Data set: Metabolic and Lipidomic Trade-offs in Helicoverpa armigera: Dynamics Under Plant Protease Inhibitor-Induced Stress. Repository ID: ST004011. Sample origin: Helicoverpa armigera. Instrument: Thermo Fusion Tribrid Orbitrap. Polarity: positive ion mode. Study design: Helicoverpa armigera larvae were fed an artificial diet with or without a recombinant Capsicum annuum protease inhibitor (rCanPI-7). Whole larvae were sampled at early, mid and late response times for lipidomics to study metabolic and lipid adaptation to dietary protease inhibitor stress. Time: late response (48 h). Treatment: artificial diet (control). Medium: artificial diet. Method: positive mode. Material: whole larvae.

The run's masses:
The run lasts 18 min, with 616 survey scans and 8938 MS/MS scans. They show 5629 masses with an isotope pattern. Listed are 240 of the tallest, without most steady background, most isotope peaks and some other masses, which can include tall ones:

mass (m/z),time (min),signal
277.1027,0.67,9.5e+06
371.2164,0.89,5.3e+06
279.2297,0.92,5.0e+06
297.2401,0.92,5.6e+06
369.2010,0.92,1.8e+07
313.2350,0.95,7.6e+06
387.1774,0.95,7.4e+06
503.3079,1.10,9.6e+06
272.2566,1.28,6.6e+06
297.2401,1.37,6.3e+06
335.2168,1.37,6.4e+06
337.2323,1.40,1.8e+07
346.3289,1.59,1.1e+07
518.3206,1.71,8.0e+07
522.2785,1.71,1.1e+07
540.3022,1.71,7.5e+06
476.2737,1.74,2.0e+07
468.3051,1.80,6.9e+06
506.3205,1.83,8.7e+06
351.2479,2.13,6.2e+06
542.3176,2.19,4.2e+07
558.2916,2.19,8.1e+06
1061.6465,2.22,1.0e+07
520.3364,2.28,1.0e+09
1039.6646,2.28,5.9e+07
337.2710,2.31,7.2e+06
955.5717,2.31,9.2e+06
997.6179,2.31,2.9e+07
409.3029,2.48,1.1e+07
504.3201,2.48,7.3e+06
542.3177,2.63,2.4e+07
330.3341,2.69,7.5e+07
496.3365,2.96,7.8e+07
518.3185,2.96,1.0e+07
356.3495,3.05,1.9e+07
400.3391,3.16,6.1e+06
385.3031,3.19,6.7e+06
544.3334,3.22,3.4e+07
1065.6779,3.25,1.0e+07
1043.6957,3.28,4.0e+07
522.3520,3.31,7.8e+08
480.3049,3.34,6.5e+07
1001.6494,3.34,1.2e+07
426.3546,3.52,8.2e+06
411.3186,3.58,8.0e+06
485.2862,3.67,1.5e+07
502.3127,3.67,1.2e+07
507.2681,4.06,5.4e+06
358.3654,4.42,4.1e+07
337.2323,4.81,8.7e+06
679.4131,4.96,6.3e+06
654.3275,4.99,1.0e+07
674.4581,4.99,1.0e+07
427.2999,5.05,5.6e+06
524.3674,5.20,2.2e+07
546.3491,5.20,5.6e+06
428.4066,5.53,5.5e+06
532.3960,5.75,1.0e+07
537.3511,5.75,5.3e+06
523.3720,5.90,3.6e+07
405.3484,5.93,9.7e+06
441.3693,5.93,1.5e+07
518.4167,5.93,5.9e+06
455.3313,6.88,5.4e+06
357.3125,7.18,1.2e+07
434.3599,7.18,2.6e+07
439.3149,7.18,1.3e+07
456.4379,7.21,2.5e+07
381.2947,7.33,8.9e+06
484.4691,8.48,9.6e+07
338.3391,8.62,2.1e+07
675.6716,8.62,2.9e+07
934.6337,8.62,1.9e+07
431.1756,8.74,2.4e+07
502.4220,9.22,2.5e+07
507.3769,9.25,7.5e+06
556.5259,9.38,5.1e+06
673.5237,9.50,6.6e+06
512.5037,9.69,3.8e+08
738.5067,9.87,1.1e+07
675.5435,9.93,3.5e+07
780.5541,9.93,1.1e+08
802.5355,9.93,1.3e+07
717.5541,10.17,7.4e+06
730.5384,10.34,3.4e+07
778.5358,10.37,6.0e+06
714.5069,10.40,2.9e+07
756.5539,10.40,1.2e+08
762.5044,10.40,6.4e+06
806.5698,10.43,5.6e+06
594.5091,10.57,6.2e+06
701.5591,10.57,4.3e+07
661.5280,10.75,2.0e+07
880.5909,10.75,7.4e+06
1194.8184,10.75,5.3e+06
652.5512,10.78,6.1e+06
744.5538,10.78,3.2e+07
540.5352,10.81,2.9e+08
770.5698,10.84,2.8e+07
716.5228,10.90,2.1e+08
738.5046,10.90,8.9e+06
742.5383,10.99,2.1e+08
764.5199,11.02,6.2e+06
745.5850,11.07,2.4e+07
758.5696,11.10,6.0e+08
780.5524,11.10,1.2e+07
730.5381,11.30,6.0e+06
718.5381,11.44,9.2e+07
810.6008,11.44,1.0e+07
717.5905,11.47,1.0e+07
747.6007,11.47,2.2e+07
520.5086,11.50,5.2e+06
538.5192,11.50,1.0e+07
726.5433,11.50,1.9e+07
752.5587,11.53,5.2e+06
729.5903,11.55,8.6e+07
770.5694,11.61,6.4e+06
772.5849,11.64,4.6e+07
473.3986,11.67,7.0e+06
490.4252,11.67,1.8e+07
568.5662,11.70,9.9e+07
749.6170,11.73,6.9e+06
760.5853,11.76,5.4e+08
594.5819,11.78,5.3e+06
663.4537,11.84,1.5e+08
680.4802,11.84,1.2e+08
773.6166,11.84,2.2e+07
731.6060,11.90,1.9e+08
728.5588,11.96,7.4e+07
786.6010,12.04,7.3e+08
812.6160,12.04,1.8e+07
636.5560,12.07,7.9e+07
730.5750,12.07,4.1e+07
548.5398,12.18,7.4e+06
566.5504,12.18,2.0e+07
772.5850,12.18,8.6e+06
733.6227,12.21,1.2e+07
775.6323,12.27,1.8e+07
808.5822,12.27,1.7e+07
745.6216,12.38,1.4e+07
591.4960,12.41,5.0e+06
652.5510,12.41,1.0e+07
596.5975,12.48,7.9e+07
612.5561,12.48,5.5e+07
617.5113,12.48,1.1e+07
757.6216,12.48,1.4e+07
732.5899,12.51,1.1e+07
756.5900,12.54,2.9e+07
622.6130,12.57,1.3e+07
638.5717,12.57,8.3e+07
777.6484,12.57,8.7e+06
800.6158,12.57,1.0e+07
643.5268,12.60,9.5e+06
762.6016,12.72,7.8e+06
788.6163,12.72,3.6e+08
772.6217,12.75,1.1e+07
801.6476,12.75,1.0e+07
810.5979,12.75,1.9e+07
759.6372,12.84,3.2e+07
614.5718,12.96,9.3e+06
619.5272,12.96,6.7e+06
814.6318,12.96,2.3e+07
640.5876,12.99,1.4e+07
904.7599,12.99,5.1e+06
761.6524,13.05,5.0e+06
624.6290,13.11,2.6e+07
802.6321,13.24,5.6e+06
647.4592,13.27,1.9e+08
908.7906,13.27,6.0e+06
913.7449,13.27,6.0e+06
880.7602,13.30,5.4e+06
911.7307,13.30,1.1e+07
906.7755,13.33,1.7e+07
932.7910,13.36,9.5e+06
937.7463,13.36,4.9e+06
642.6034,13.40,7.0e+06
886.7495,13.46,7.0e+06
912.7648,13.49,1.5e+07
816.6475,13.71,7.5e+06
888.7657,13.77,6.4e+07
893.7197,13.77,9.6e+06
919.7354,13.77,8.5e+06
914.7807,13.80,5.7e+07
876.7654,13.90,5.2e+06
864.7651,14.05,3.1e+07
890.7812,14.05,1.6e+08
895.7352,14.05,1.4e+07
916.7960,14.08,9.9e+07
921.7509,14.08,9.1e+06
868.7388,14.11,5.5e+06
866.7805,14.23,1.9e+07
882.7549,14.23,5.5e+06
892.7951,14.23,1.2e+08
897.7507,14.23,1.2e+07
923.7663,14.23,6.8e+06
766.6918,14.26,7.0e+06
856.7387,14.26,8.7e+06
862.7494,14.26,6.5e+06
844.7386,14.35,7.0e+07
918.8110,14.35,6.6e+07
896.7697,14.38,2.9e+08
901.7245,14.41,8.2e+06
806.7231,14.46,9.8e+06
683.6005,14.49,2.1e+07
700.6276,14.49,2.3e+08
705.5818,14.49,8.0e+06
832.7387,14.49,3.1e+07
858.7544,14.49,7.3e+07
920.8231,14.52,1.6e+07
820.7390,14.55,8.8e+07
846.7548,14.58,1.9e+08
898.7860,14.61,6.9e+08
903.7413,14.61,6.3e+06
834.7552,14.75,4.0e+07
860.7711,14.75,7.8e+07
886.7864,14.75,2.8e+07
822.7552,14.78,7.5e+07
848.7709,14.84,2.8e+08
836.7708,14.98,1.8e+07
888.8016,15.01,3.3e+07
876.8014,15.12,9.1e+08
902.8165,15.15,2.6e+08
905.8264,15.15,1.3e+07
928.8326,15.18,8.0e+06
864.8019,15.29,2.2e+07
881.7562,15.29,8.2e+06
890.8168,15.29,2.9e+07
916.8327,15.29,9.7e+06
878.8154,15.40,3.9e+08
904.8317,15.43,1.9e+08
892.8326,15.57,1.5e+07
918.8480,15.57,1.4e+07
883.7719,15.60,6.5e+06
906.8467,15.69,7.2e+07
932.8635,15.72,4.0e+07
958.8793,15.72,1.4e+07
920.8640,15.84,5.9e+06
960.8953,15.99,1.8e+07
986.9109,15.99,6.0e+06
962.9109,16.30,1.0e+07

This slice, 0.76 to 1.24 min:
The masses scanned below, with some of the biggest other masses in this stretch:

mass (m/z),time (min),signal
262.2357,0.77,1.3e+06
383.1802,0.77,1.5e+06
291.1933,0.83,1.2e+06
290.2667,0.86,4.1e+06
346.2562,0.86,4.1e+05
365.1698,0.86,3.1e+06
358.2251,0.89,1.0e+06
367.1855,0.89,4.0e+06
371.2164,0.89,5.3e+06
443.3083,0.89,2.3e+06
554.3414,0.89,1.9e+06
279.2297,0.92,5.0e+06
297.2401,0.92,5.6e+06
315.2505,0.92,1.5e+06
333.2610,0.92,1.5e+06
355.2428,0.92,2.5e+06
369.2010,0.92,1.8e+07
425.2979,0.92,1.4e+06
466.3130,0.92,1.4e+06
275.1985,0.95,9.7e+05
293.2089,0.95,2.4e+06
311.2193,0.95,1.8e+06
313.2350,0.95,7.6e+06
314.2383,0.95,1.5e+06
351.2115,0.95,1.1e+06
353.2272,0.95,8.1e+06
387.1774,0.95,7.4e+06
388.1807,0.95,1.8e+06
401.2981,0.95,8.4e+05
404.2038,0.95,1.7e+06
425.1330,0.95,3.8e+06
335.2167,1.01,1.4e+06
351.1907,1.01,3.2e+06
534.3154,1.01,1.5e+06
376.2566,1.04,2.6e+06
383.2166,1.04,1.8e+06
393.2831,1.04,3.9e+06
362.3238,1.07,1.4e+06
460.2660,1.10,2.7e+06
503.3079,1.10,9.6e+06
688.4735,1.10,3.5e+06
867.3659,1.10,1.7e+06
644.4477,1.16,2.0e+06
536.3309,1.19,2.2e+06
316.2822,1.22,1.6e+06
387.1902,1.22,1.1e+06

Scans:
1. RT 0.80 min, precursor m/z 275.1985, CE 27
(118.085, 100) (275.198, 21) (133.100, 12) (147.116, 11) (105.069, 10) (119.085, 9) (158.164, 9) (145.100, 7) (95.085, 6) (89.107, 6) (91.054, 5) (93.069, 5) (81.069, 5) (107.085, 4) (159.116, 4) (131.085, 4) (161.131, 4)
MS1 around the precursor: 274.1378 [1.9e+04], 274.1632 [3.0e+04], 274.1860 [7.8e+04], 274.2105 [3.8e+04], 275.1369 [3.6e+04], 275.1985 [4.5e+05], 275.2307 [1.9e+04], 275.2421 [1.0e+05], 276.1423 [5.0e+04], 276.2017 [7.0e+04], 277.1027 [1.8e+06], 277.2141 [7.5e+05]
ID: Ion formula probably C18H27O2+. Much of the strong signal is not assigned to this ion.

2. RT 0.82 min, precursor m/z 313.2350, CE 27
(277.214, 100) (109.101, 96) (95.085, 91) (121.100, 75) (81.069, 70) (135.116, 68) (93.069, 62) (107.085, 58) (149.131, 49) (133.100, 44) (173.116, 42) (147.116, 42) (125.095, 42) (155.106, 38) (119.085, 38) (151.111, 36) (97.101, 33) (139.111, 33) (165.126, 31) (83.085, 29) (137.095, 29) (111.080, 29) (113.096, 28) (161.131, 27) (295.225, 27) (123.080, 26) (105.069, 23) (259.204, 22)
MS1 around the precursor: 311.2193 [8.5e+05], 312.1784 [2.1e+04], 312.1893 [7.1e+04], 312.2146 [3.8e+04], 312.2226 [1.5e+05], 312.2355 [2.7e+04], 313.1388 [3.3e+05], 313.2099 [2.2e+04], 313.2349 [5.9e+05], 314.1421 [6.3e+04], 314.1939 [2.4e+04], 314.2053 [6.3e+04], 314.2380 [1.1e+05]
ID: Fragments with one fitting formula: 149.131 C11H17+, 135.116 C10H15+, 121.100 C9H13+, 109.101 C8H13+, 107.085 C8H11+, 105.069 C8H9+, 97.101 C7H13+, 95.085 C7H11+, 93.069 C7H9+, 83.085 C6H11+, 81.069 C6H9+. Formula: undetermined. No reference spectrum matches.

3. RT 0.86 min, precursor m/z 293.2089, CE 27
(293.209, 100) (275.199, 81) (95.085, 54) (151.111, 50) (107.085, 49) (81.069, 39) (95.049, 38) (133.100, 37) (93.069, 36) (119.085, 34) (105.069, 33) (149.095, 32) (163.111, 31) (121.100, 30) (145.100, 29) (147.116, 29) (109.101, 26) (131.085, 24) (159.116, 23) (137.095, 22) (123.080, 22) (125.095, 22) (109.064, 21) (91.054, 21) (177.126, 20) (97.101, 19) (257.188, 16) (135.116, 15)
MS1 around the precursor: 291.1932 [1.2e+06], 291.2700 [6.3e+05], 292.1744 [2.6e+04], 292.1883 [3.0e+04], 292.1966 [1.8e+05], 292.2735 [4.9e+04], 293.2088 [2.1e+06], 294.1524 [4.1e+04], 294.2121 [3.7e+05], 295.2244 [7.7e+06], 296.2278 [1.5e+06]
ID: Composition C18H29O3+; not identified further. Likely class: Fatty Acyls.
Annotated peaks: 293.209 = C18H29O3+ (precursor) | 275.199 = C18H27O2+ (H2O lost) | 257.188 = C18H25O+ (2 H2O lost) | 177.126 = C12H17O+ | 163.111 = C11H15O+ | 159.116 = C12H15+ | 151.111 = C10H15O+ | 149.095 = C10H13O+ | 147.116 = C11H15+ | 145.100 = C11H13+ | 137.095 = C9H13O+ | 135.116 = C10H15+ | 133.100 = C10H13+ | 131.085 = C10H11+ | 125.095 = C8H13O+ | 123.080 = C8H11O+ | 121.100 = C9H13+ | 119.085 = C9H11+ | 109.101 = C8H13+ | 109.064 = C7H9O+ | 107.085 = C8H11+ | 105.069 = C8H9+ | 97.101 = C7H13+ | 95.085 = C7H11+ | 95.049 = C6H7O+ | 93.069 = C7H9+ | 91.054 = C7H7+ | 81.069 = C6H9+

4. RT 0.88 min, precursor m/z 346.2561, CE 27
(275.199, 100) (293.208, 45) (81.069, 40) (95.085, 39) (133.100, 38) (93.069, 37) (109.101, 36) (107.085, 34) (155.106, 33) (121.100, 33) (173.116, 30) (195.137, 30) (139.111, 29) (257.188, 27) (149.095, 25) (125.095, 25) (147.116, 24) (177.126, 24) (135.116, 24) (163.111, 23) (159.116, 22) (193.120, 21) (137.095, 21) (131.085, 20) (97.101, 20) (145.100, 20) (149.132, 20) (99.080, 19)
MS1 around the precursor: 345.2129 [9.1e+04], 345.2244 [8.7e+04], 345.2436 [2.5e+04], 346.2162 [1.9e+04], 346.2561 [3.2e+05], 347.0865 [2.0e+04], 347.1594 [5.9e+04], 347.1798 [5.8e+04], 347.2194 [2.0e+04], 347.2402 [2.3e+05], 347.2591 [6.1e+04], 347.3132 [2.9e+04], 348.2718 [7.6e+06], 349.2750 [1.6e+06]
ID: Tentatively the lipid FA 18:2;O3 (C18H32O5, [M+NH4]+).
Annotated peaks: 293.208 = C18H29O3+ (2 H2O + NH3 lost) | 275.199 = C18H27O2+ | 257.188 = C18H25O+ | 177.126 = C12H17O+ | 173.116 = C9H17O3+ | 163.111 = C11H15O+ | 159.116 = C12H15+ | 155.106 = C9H15O2+ | 149.132 = C11H17+ | 149.095 = C10H13O+ | 147.116 = C11H15+ | 145.100 = C11H13+ | 139.111 = C9H15O+ | 137.095 = C9H13O+ | 135.116 = C10H15+ | 133.100 = C10H13+ | 131.085 = C10H11+ | 125.095 = C8H13O+ | 121.100 = C9H13+ | 109.101 = C8H13+ | 107.085 = C8H11+ | 99.080 = C6H11O+ | 97.101 = C7H13+ | 95.085 = C7H11+ | 93.069 = C7H9+ | 81.069 = C6H9+

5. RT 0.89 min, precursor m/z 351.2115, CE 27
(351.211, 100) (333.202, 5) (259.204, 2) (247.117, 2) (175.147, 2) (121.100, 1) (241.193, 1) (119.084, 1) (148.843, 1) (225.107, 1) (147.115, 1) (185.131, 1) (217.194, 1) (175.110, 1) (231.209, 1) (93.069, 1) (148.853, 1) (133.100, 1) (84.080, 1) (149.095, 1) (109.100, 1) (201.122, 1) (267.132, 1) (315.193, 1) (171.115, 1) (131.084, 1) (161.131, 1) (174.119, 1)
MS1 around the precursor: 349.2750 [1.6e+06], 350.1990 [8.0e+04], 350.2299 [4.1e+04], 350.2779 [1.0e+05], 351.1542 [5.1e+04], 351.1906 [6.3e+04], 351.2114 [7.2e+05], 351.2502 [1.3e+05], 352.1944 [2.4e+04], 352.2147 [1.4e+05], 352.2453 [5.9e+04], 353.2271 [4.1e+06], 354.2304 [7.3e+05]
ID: Appears at about the same time as scan 4, and the two masses fit one molecule, C18H32O5, as [M+NH4]+ there and [M+Na]+ here. From this scan alone: Fragments with one fitting formula: 133.100 C10H13+, 121.100 C9H13+, 109.100 C8H13+, 93.069 C7H9+, 84.080 C5H10N+. Formula: undetermined. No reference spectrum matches.

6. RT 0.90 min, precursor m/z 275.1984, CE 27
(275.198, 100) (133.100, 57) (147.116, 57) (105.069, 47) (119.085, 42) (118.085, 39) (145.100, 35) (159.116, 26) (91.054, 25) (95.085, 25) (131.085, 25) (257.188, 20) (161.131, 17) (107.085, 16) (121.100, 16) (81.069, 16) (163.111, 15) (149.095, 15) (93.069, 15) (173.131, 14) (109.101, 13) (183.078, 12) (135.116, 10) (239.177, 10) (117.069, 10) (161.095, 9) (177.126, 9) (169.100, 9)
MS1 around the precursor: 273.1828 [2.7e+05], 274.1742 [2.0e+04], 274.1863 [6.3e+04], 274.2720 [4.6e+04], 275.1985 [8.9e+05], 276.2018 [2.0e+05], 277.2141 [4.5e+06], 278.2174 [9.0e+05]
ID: Comes out with scan 3, whose fragments include this mass, so it may be a piece broken off in the ion source. Without that clue: Ion formula probably C18H27O2+.
Annotated peaks: 275.198 = C18H27O2+ (precursor) | 257.188 = C18H25O+ (H2O lost) | 239.177 = C18H23+ (2 H2O lost) | 177.126 = C12H17O+ (C6H10O lost) | 173.131 = C13H17+ | 163.111 = C11H15O+ | 161.131 = C12H17+ | 161.095 = C11H13O+ | 159.116 = C12H15+ | 149.095 = C10H13O+ | 147.116 = C11H15+ | 145.100 = C11H13+ | 135.116 = C10H15+ | 133.100 = C10H13+ | 131.085 = C10H11+ | 121.100 = C9H13+ | 119.085 = C9H11+ | 117.069 = C9H9+ | 109.101 = C8H13+ | 107.085 = C8H11+ | 105.069 = C8H9+ | 95.085 = C7H11+ | 93.069 = C7H9+ | 91.054 = C7H7+ | 81.069 = C6H9+

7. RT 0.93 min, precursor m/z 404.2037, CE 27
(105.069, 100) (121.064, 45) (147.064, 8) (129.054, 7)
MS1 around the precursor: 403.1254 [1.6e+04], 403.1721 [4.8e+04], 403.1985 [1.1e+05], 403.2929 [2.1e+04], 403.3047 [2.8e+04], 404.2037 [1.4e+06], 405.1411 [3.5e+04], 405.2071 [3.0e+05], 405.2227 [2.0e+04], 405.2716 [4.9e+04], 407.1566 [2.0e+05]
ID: C22H30NO6+; most likely C22H26O6 as [M+NH4]+. No structure assigned.
Ranked candidates for C22H26O6 [M+NH4]+: Cc1ccc(C2OC3COC(c4ccc(C)cc4)OC3C(C(O)CO)O2)cc1: 0.47 | Cc1ccc(C2OCC(C(O)C(O)C3COC(c4ccc(C)cc4)O3)O2)cc1: 0.09 | Cc1ccccc1C1OC2COC(c3ccccc3C)OC2C(C(O)CO)O1: 0.04 | Cc1ccc(C2OCC(C3OC(c4ccc(C)cc4)OC3C(O)CO)O2)cc1: 0.03 | other: 0.37
Annotated peaks: 147.064 = C6H11O4+ | 129.054 = C6H9O3+ | 121.064 = C8H9O+ | 105.069 = C8H9+

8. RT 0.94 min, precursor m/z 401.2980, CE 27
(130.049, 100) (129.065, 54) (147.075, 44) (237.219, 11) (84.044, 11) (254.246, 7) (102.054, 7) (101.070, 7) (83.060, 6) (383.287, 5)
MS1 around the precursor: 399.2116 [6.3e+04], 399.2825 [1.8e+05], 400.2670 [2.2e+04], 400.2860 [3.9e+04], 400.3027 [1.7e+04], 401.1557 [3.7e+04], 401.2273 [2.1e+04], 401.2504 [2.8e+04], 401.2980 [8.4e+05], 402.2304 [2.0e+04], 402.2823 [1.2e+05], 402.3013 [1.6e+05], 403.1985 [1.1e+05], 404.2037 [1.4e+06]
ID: C21H41N2O5+; most likely C21H40N2O5 as [M+H]+. No structure assigned. Likely class: Carboxylic acids and derivatives.
Ranked candidates for C21H40N2O5 [M+H]+: CCCCCCCCC(O)CCCCCCC(=O)NC(CCC(N)=O)C(=O)O (in silico): 0.09 | 3-hydroxyhexadecanoyl glutamine, CCCCCCCCCCCCCC(O)CC(=O)NC(CCC(N)=O)C(=O)O (in silico): 0.07 | NC(=O)CCC(NC(=O)CCCCCCCCCCCCCCCO)C(=O)O (in silico): 0.05 | other: 0.79
Annotated peaks: 383.287 = C21H39N2O4+ (H2O lost) | 254.246 = C16H32NO+ | 237.219 = C16H29O+ | 147.075 = C5H11N2O3+ | 130.049 = C5H8NO3+ | 129.065 = C5H9N2O2+ | 102.054 = C4H8NO2+ | 101.070 = C4H9N2O+ | 84.044 = C4H6NO+ | 83.060 = C4H7N2+

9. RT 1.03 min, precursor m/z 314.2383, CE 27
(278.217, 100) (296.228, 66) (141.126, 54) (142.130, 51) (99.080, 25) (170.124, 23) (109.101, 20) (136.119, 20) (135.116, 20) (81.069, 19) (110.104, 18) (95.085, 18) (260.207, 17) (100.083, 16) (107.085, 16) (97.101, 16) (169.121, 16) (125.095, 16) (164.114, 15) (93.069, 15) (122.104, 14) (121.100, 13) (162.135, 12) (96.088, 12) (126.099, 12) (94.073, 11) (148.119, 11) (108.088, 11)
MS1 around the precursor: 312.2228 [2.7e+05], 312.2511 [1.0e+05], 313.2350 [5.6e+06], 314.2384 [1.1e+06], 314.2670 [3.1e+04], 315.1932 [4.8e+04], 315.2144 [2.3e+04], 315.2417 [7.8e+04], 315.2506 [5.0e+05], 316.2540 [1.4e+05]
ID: Ion formula probably C18H33O4+. What was isolated is the M+1 isotope of that ion.

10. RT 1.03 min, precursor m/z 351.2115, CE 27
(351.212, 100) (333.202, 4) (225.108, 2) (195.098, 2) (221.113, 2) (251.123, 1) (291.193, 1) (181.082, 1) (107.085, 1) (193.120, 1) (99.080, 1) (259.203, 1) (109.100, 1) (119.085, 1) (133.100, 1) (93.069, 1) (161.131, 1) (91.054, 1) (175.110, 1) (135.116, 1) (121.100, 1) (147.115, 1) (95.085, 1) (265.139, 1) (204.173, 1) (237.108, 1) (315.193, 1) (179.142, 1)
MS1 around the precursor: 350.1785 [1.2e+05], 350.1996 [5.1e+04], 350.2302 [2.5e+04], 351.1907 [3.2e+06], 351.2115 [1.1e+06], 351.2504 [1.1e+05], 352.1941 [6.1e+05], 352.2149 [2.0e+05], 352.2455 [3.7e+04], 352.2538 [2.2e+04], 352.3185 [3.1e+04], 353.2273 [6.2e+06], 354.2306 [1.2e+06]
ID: Appears at about the same time as scan 4, and together they fit one molecule, C18H32O5, as [M+NH4]+ there and [M+Na]+ here. That would make the ion C18H32NaO5+.
Annotated peaks: 351.212 = C18H32NaO5+ (precursor) | 333.202 = C18H30NaO4+ (H2O lost) | 265.139 = C13H22NaO4+ (C5H10O lost) | 251.123 = C12H20NaO4+ | 237.108 = C11H18NaO4+ | 225.108 = C10H18NaO4+ | 221.113 = C11H18NaO3+ | 195.098 = C9H16NaO3+ | 181.082 = C8H14NaO3+ | 179.142 = C12H19O+ | 175.110 = C12H15O+ | 161.131 = C12H17+ | 147.115 = C11H15+ | 135.116 = C10H15+ | 133.100 = C10H13+ | 121.100 = C9H13+ | 119.085 = C9H11+ | 109.100 = C8H13+ | 107.085 = C8H11+ | 99.080 = C6H11O+ | 95.085 = C7H11+ | 93.069 = C7H9+ | 91.054 = C7H7+

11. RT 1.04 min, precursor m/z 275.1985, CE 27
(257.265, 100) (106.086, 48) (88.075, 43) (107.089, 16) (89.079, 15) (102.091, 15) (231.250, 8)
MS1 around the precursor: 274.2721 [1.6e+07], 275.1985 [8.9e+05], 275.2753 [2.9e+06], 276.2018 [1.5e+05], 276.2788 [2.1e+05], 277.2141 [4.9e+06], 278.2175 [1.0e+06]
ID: Appears at about the same time as scan 3, which has this ion among its fragments, so it may be a piece broken off in the ion source. Going by this scan only: Ion formula probably C18H27O2+. This scan alone may not settle the call. The spectrum may be mixed.

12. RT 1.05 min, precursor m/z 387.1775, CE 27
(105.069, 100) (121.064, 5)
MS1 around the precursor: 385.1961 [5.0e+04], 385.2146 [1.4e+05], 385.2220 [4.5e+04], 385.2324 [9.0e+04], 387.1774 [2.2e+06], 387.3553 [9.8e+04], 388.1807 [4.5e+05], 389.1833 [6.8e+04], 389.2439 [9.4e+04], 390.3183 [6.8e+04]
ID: Comes out with scan 7, and the two masses fit one molecule, C22H26O6, as [M+NH4]+ there and [M+H]+ here. [M+H]+ of C22H26O6; best candidate, uncertain: Cc1ccc(C2OC3COC(c4ccc(C)cc4)OC3C(C(O)CO)O2)cc1.
Ranked candidates for C22H26O6 [M+H]+: Cc1ccc(C2OC3COC(c4ccc(C)cc4)OC3C(C(O)CO)O2)cc1: 0.66 | Cc1ccccc1C1OC2COC(c3ccccc3C)OC2C(C(O)CO)O1: 0.03 | other: 0.31
Annotated peaks: 121.064 = C8H9O+ | 105.069 = C8H9+

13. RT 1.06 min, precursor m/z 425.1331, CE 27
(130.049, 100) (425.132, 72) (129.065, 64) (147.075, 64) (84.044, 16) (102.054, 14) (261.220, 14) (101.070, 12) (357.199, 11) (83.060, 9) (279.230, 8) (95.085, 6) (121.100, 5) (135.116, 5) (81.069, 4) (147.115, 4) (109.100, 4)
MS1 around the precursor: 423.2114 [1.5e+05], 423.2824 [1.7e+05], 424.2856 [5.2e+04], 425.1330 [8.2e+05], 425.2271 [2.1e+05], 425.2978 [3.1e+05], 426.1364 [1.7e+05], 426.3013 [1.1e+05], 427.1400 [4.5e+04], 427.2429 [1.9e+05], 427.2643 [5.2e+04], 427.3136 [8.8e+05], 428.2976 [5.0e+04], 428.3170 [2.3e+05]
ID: Elutes with scan 12, and together they fit one molecule, C22H26O6, as [M+H]+ there and [M+K]+ here. The ion is then C22H26KO6+.

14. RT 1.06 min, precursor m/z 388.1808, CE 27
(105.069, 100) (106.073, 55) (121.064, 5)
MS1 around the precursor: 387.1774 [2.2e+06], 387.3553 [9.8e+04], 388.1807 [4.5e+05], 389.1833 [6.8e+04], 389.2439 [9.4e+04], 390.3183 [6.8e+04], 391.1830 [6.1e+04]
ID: [M+H]+ of C22H26O6; best candidate, uncertain: Cc1ccc(C2OC3COC(c4ccc(C)cc4)OC3C(C(O)CO)O2)cc1. What was isolated is the M+1 isotope of that ion.

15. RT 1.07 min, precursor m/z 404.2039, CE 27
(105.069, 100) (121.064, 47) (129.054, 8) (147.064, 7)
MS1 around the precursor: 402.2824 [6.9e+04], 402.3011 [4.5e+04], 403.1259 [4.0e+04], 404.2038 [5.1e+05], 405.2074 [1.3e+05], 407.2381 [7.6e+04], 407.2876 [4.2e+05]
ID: Comes out with scan 12, and together they fit one molecule, C22H26O6, as [M+H]+ there and [M+NH4]+ here. That would make the ion C22H30NO6+.
Ranked candidates for C22H26O6 [M+NH4]+: Cc1ccc(C2OC3COC(c4ccc(C)cc4)OC3C(C(O)CO)O2)cc1: 0.47 | Cc1ccc(C2OCC(C(O)C(O)C3COC(c4ccc(C)cc4)O3)O2)cc1: 0.09 | Cc1ccccc1C1OC2COC(c3ccccc3C)OC2C(C(O)CO)O1: 0.04 | Cc1ccc(C2OCC(C3OC(c4ccc(C)cc4)OC3C(O)CO)O2)cc1: 0.03 | other: 0.37
Annotated peaks: 147.064 = C6H11O4+ | 129.054 = C6H9O3+ | 121.064 = C8H9O+ | 105.069 = C8H9+

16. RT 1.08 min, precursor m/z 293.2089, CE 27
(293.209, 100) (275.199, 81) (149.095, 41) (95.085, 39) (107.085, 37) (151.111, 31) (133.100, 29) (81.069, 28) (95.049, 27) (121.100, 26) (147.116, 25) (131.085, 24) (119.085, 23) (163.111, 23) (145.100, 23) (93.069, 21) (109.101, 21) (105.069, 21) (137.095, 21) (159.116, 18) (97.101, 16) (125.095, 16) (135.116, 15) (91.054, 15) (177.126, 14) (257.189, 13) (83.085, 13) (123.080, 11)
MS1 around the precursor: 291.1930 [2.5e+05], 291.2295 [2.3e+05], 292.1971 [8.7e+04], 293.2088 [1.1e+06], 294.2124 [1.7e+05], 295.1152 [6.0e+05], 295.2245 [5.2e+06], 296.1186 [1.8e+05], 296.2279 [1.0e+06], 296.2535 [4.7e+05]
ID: This mass peaks at the same time as that of scan 4, and together they fit one molecule, C18H32O5, as [M+NH4]+ there and [M+H-2H2O]+ here. The ion is then C18H29O3+.
Annotated peaks: 293.209 = C18H29O3+ (precursor) | 275.199 = C18H27O2+ (H2O lost) | 257.189 = C18H25O+ (2 H2O lost) | 177.126 = C12H17O+ | 163.111 = C11H15O+ | 159.116 = C12H15+ | 151.111 = C10H15O+ | 149.095 = C10H13O+ | 147.116 = C11H15+ | 145.100 = C11H13+ | 137.095 = C9H13O+ | 135.116 = C10H15+ | 133.100 = C10H13+ | 131.085 = C10H11+ | 125.095 = C8H13O+ | 123.080 = C8H11O+ | 121.100 = C9H13+ | 119.085 = C9H11+ | 109.101 = C8H13+ | 107.085 = C8H11+ | 105.069 = C8H9+ | 97.101 = C7H13+ | 95.085 = C7H11+ | 95.049 = C6H7O+ | 93.069 = C7H9+ | 91.054 = C7H7+ | 83.085 = C6H11+ | 81.069 = C6H9+

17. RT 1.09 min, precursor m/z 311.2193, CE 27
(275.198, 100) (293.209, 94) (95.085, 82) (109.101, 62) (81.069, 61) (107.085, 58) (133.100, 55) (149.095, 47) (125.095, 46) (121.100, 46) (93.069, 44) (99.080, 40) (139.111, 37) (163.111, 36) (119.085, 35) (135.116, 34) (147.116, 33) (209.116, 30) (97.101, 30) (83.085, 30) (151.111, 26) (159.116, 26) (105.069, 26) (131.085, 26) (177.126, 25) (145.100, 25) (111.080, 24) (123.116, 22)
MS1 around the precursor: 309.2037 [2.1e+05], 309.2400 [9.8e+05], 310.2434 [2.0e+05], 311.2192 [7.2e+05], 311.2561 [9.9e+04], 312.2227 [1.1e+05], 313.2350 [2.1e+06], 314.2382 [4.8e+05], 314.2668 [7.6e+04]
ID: This mass peaks at the same time as that of scan 4, and together they fit one molecule, C18H32O5, as [M+NH4]+ there and [M+H-H2O]+ here. The ion is then C18H31O4+.
Annotated peaks: 293.209 = C18H29O3+ (H2O lost) | 275.198 = C18H27O2+ (2 H2O lost) | 209.116 = C12H17O3+ | 177.126 = C12H17O+ | 163.111 = C11H15O+ | 159.116 = C12H15+ | 151.111 = C10H15O+ | 149.095 = C10H13O+ | 147.116 = C11H15+ | 145.100 = C11H13+ | 139.111 = C9H15O+ | 135.116 = C10H15+ | 133.100 = C10H13+ | 131.085 = C10H11+ | 125.095 = C8H13O+ | 123.116 = C9H15+ | 121.100 = C9H13+ | 119.085 = C9H11+ | 111.080 = C7H11O+ | 109.101 = C8H13+ | 107.085 = C8H11+ | 105.069 = C8H9+ | 99.080 = C6H11O+ | 97.101 = C7H13+ | 95.085 = C7H11+ | 93.069 = C7H9+ | 83.085 = C6H11+ | 81.069 = C6H9+

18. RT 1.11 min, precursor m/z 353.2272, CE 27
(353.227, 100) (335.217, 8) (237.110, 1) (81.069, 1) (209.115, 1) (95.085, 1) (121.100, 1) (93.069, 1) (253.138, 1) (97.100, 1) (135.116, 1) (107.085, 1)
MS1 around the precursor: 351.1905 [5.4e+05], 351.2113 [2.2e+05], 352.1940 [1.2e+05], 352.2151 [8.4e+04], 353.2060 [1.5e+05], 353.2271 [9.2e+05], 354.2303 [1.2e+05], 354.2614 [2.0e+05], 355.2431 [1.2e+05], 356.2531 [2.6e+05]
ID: Mass differences fit H2O to 335.217. Tentative formulas, best first: C15H33N2O7+ 0.56. The first would be C15H32N2O7 as [M+H]+. Under C15H33N2O7+: fragments: 335.217 C15H31N2O6+, 253.138 C9H21N2O6+, 209.115 C12H17O3+, 135.116 C10H15+, 121.100 C9H13+, 107.085 C8H11+, 97.100 C7H13+, 95.085 C7H11+, 93.069 C7H9+, 81.069 C6H9+. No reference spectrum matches.

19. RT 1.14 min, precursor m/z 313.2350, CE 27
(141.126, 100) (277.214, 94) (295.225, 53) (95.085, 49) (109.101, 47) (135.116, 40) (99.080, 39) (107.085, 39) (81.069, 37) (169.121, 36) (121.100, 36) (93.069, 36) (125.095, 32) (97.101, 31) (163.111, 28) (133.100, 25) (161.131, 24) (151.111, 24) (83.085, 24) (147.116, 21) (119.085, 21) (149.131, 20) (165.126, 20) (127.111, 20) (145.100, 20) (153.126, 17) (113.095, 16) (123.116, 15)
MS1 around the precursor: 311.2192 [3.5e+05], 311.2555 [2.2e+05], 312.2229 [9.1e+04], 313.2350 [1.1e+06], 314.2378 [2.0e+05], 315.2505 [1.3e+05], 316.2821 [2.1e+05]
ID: Ion formula probably C18H33O4+. Another ion of the same compound would help confirm this.
Annotated peaks: 295.225 = C18H31O3+ (H2O lost) | 277.214 = C18H29O2+ (2 H2O lost) | 169.121 = C10H17O2+ | 165.126 = C11H17O+ | 163.111 = C11H15O+ | 161.131 = C12H17+ | 153.126 = C10H17O+ | 151.111 = C10H15O+ | 149.131 = C11H17+ | 147.116 = C11H15+ | 145.100 = C11H13+ | 141.126 = C9H17O+ | 135.116 = C10H15+ | 133.100 = C10H13+ | 127.111 = C8H15O+ | 125.095 = C8H13O+ | 123.116 = C9H15+ | 121.100 = C9H13+ | 119.085 = C9H11+ | 113.095 = C7H13O+ | 109.101 = C8H13+ | 107.085 = C8H11+ | 99.080 = C6H11O+ | 97.101 = C7H13+ | 95.085 = C7H11+ | 93.069 = C7H9+ | 83.085 = C6H11+ | 81.069 = C6H9+

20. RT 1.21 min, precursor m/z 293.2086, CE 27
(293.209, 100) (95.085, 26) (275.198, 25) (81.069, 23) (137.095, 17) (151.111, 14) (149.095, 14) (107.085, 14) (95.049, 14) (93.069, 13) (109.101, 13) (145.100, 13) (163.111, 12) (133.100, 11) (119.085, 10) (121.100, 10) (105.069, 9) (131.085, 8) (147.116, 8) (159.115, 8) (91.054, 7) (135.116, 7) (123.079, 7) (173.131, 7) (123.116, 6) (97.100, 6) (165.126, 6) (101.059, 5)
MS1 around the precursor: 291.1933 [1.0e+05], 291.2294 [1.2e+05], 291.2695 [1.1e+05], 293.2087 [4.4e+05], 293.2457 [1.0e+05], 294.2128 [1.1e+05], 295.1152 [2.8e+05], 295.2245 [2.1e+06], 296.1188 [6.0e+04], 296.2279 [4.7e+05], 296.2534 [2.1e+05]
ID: This mass peaks at the same time as that of scan 4, and together they fit one molecule, C18H32O5, as [M+NH4]+ there and [M+H-2H2O]+ here. That would make the ion C18H29O3+.
Annotated peaks: 293.209 = C18H29O3+ (precursor) | 275.198 = C18H27O2+ (H2O lost) | 173.131 = C13H17+ | 165.126 = C11H17O+ | 163.111 = C11H15O+ | 159.115 = C12H15+ | 151.111 = C10H15O+ | 149.095 = C10H13O+ | 147.116 = C11H15+ | 145.100 = C11H13+ | 137.095 = C9H13O+ | 135.116 = C10H15+ | 133.100 = C10H13+ | 131.085 = C10H11+ | 123.116 = C9H15+ | 123.079 = C8H11O+ | 121.100 = C9H13+ | 119.085 = C9H11+ | 109.101 = C8H13+ | 107.085 = C8H11+ | 105.069 = C8H9+ | 101.059 = C5H9O2+ | 97.100 = C7H13+ | 95.085 = C7H11+ | 95.049 = C6H7O+ | 93.069 = C7H9+ | 91.054 = C7H7+ | 81.069 = C6H9+

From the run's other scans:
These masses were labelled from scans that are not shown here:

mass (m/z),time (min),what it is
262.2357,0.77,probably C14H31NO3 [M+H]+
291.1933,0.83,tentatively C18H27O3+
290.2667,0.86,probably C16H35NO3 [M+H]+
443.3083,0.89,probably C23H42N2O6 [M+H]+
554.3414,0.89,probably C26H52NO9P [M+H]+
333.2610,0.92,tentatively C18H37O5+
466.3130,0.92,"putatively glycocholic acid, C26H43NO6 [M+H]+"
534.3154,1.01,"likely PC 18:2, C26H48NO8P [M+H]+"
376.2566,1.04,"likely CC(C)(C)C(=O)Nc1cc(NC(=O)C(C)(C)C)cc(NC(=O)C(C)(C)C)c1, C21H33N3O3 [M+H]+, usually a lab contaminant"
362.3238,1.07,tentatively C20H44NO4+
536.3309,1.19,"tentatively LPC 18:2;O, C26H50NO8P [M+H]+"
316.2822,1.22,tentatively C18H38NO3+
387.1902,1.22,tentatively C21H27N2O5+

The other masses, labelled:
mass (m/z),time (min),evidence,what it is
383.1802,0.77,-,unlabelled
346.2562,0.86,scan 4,"tentatively FA 18:2;O3, C18H32O5 [M+NH4]+"
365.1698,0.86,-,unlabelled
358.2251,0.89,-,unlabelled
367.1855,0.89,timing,probably [M+K]+ of the molecule that gives 346.2562 (tentatively FA 18:2;O3)
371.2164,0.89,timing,probably [M+K]+ of the molecule that gives 333.2610 (tentatively C18H36O5)
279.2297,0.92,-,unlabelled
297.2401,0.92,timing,probably [M+H-2H2O]+ of the molecule that gives 333.2610 (tentatively C18H36O5)
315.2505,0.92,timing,probably [M+H-H2O]+ of the molecule that gives 333.2610 (tentatively C18H36O5)
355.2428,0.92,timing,probably [M+Na]+ of the molecule that gives 333.2610 (tentatively C18H36O5)
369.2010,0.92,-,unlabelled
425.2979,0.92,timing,probably [M+H-H2O]+ of the molecule that gives 443.3083 (C23H42N2O6)
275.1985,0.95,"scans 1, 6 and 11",tentatively C18H27O2+ (the spectrum may be mixed)
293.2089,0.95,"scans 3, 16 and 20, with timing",probably [M+H-2H2O]+ of the molecule that gives 346.2562 (tentatively FA 18:2;O3)
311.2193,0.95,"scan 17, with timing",probably [M+H-H2O]+ of the molecule that gives 346.2562 (tentatively FA 18:2;O3)
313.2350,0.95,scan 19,"tentatively C18H33O4+, which with 335.2167 and 351.1907 fits [M+H]+ of C18H32O4"
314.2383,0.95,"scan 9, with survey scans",probably an isotope peak of 313.2350
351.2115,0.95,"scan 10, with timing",probably [M+Na]+ of the molecule that gives 346.2562 (tentatively FA 18:2;O3)
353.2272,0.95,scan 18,unlabelled
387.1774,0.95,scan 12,"tentatively Cc1ccc(C2OC3COC(c4ccc(C)cc4)OC3C(C(O)CO)O2)cc1, C22H26O6 [M+H]+"
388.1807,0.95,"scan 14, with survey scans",probably an isotope peak of 387.1774
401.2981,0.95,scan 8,probably C21H40N2O5 [M+H]+
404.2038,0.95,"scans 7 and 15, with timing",probably [M+NH4]+ of the molecule that gives 387.1774 (C22H26O6)
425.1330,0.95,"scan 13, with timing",probably [M+K]+ of the molecule that gives 387.1774 (C22H26O6)
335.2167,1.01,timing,probably [M+Na]+ of the molecule that gives 313.2350 (tentatively C18H32O4)
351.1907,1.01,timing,probably [M+K]+ of the molecule that gives 313.2350 (tentatively C18H32O4)
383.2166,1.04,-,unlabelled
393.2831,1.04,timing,"probably [M+NH4]+ of the molecule that gives 376.2566 (C21H33N3O3), usually a lab contaminant"
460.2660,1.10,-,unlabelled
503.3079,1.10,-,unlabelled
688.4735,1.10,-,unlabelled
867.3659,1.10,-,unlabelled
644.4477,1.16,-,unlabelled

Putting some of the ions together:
- At 0.86 min, 5 masses probably come from one molecule, tentatively FA 18:2;O3 (C18H32O5): 346.2562 [M+NH4]+, 351.2115 [M+Na]+, 367.1855 [M+K]+, 311.2193 [M+H-H2O]+ and 293.2089 [M+H-2H2O]+.
- At 0.89 min, 2 masses probably come from one molecule, C23H42N2O6: 443.3083 [M+H]+ and 425.2979 [M+H-H2O]+.
- At 0.92 min, 5 masses probably come from one molecule, C18H36O5: 333.2610 [M+H]+, 355.2428 [M+Na]+, 371.2164 [M+K]+, 315.2505 [M+H-H2O]+ and 297.2401 [M+H-2H2O]+.
- At 0.95 min, 3 masses probably come from one molecule, tentatively Cc1ccc(C2OC3COC(c4ccc(C)cc4)OC3C(C(O)CO)O2)cc1 (C22H26O6): 387.1774 [M+H]+, 404.2038 [M+NH4]+ and 425.1330 [M+K]+.
- At 0.95 min, 3 masses probably come from one molecule, C18H32O4: 313.2350 [M+H]+, 335.2167 [M+Na]+ and 351.1907 [M+K]+.
- At 1.04 min, 2 masses probably come from one molecule, likely CC(C)(C)C(=O)Nc1cc(NC(=O)C(C)(C)C)cc(NC(=O)C(C)(C)C)c1 (C21H33N3O3), usually a lab contaminant: 376.2566 [M+H]+ and 393.2831 [M+NH4]+.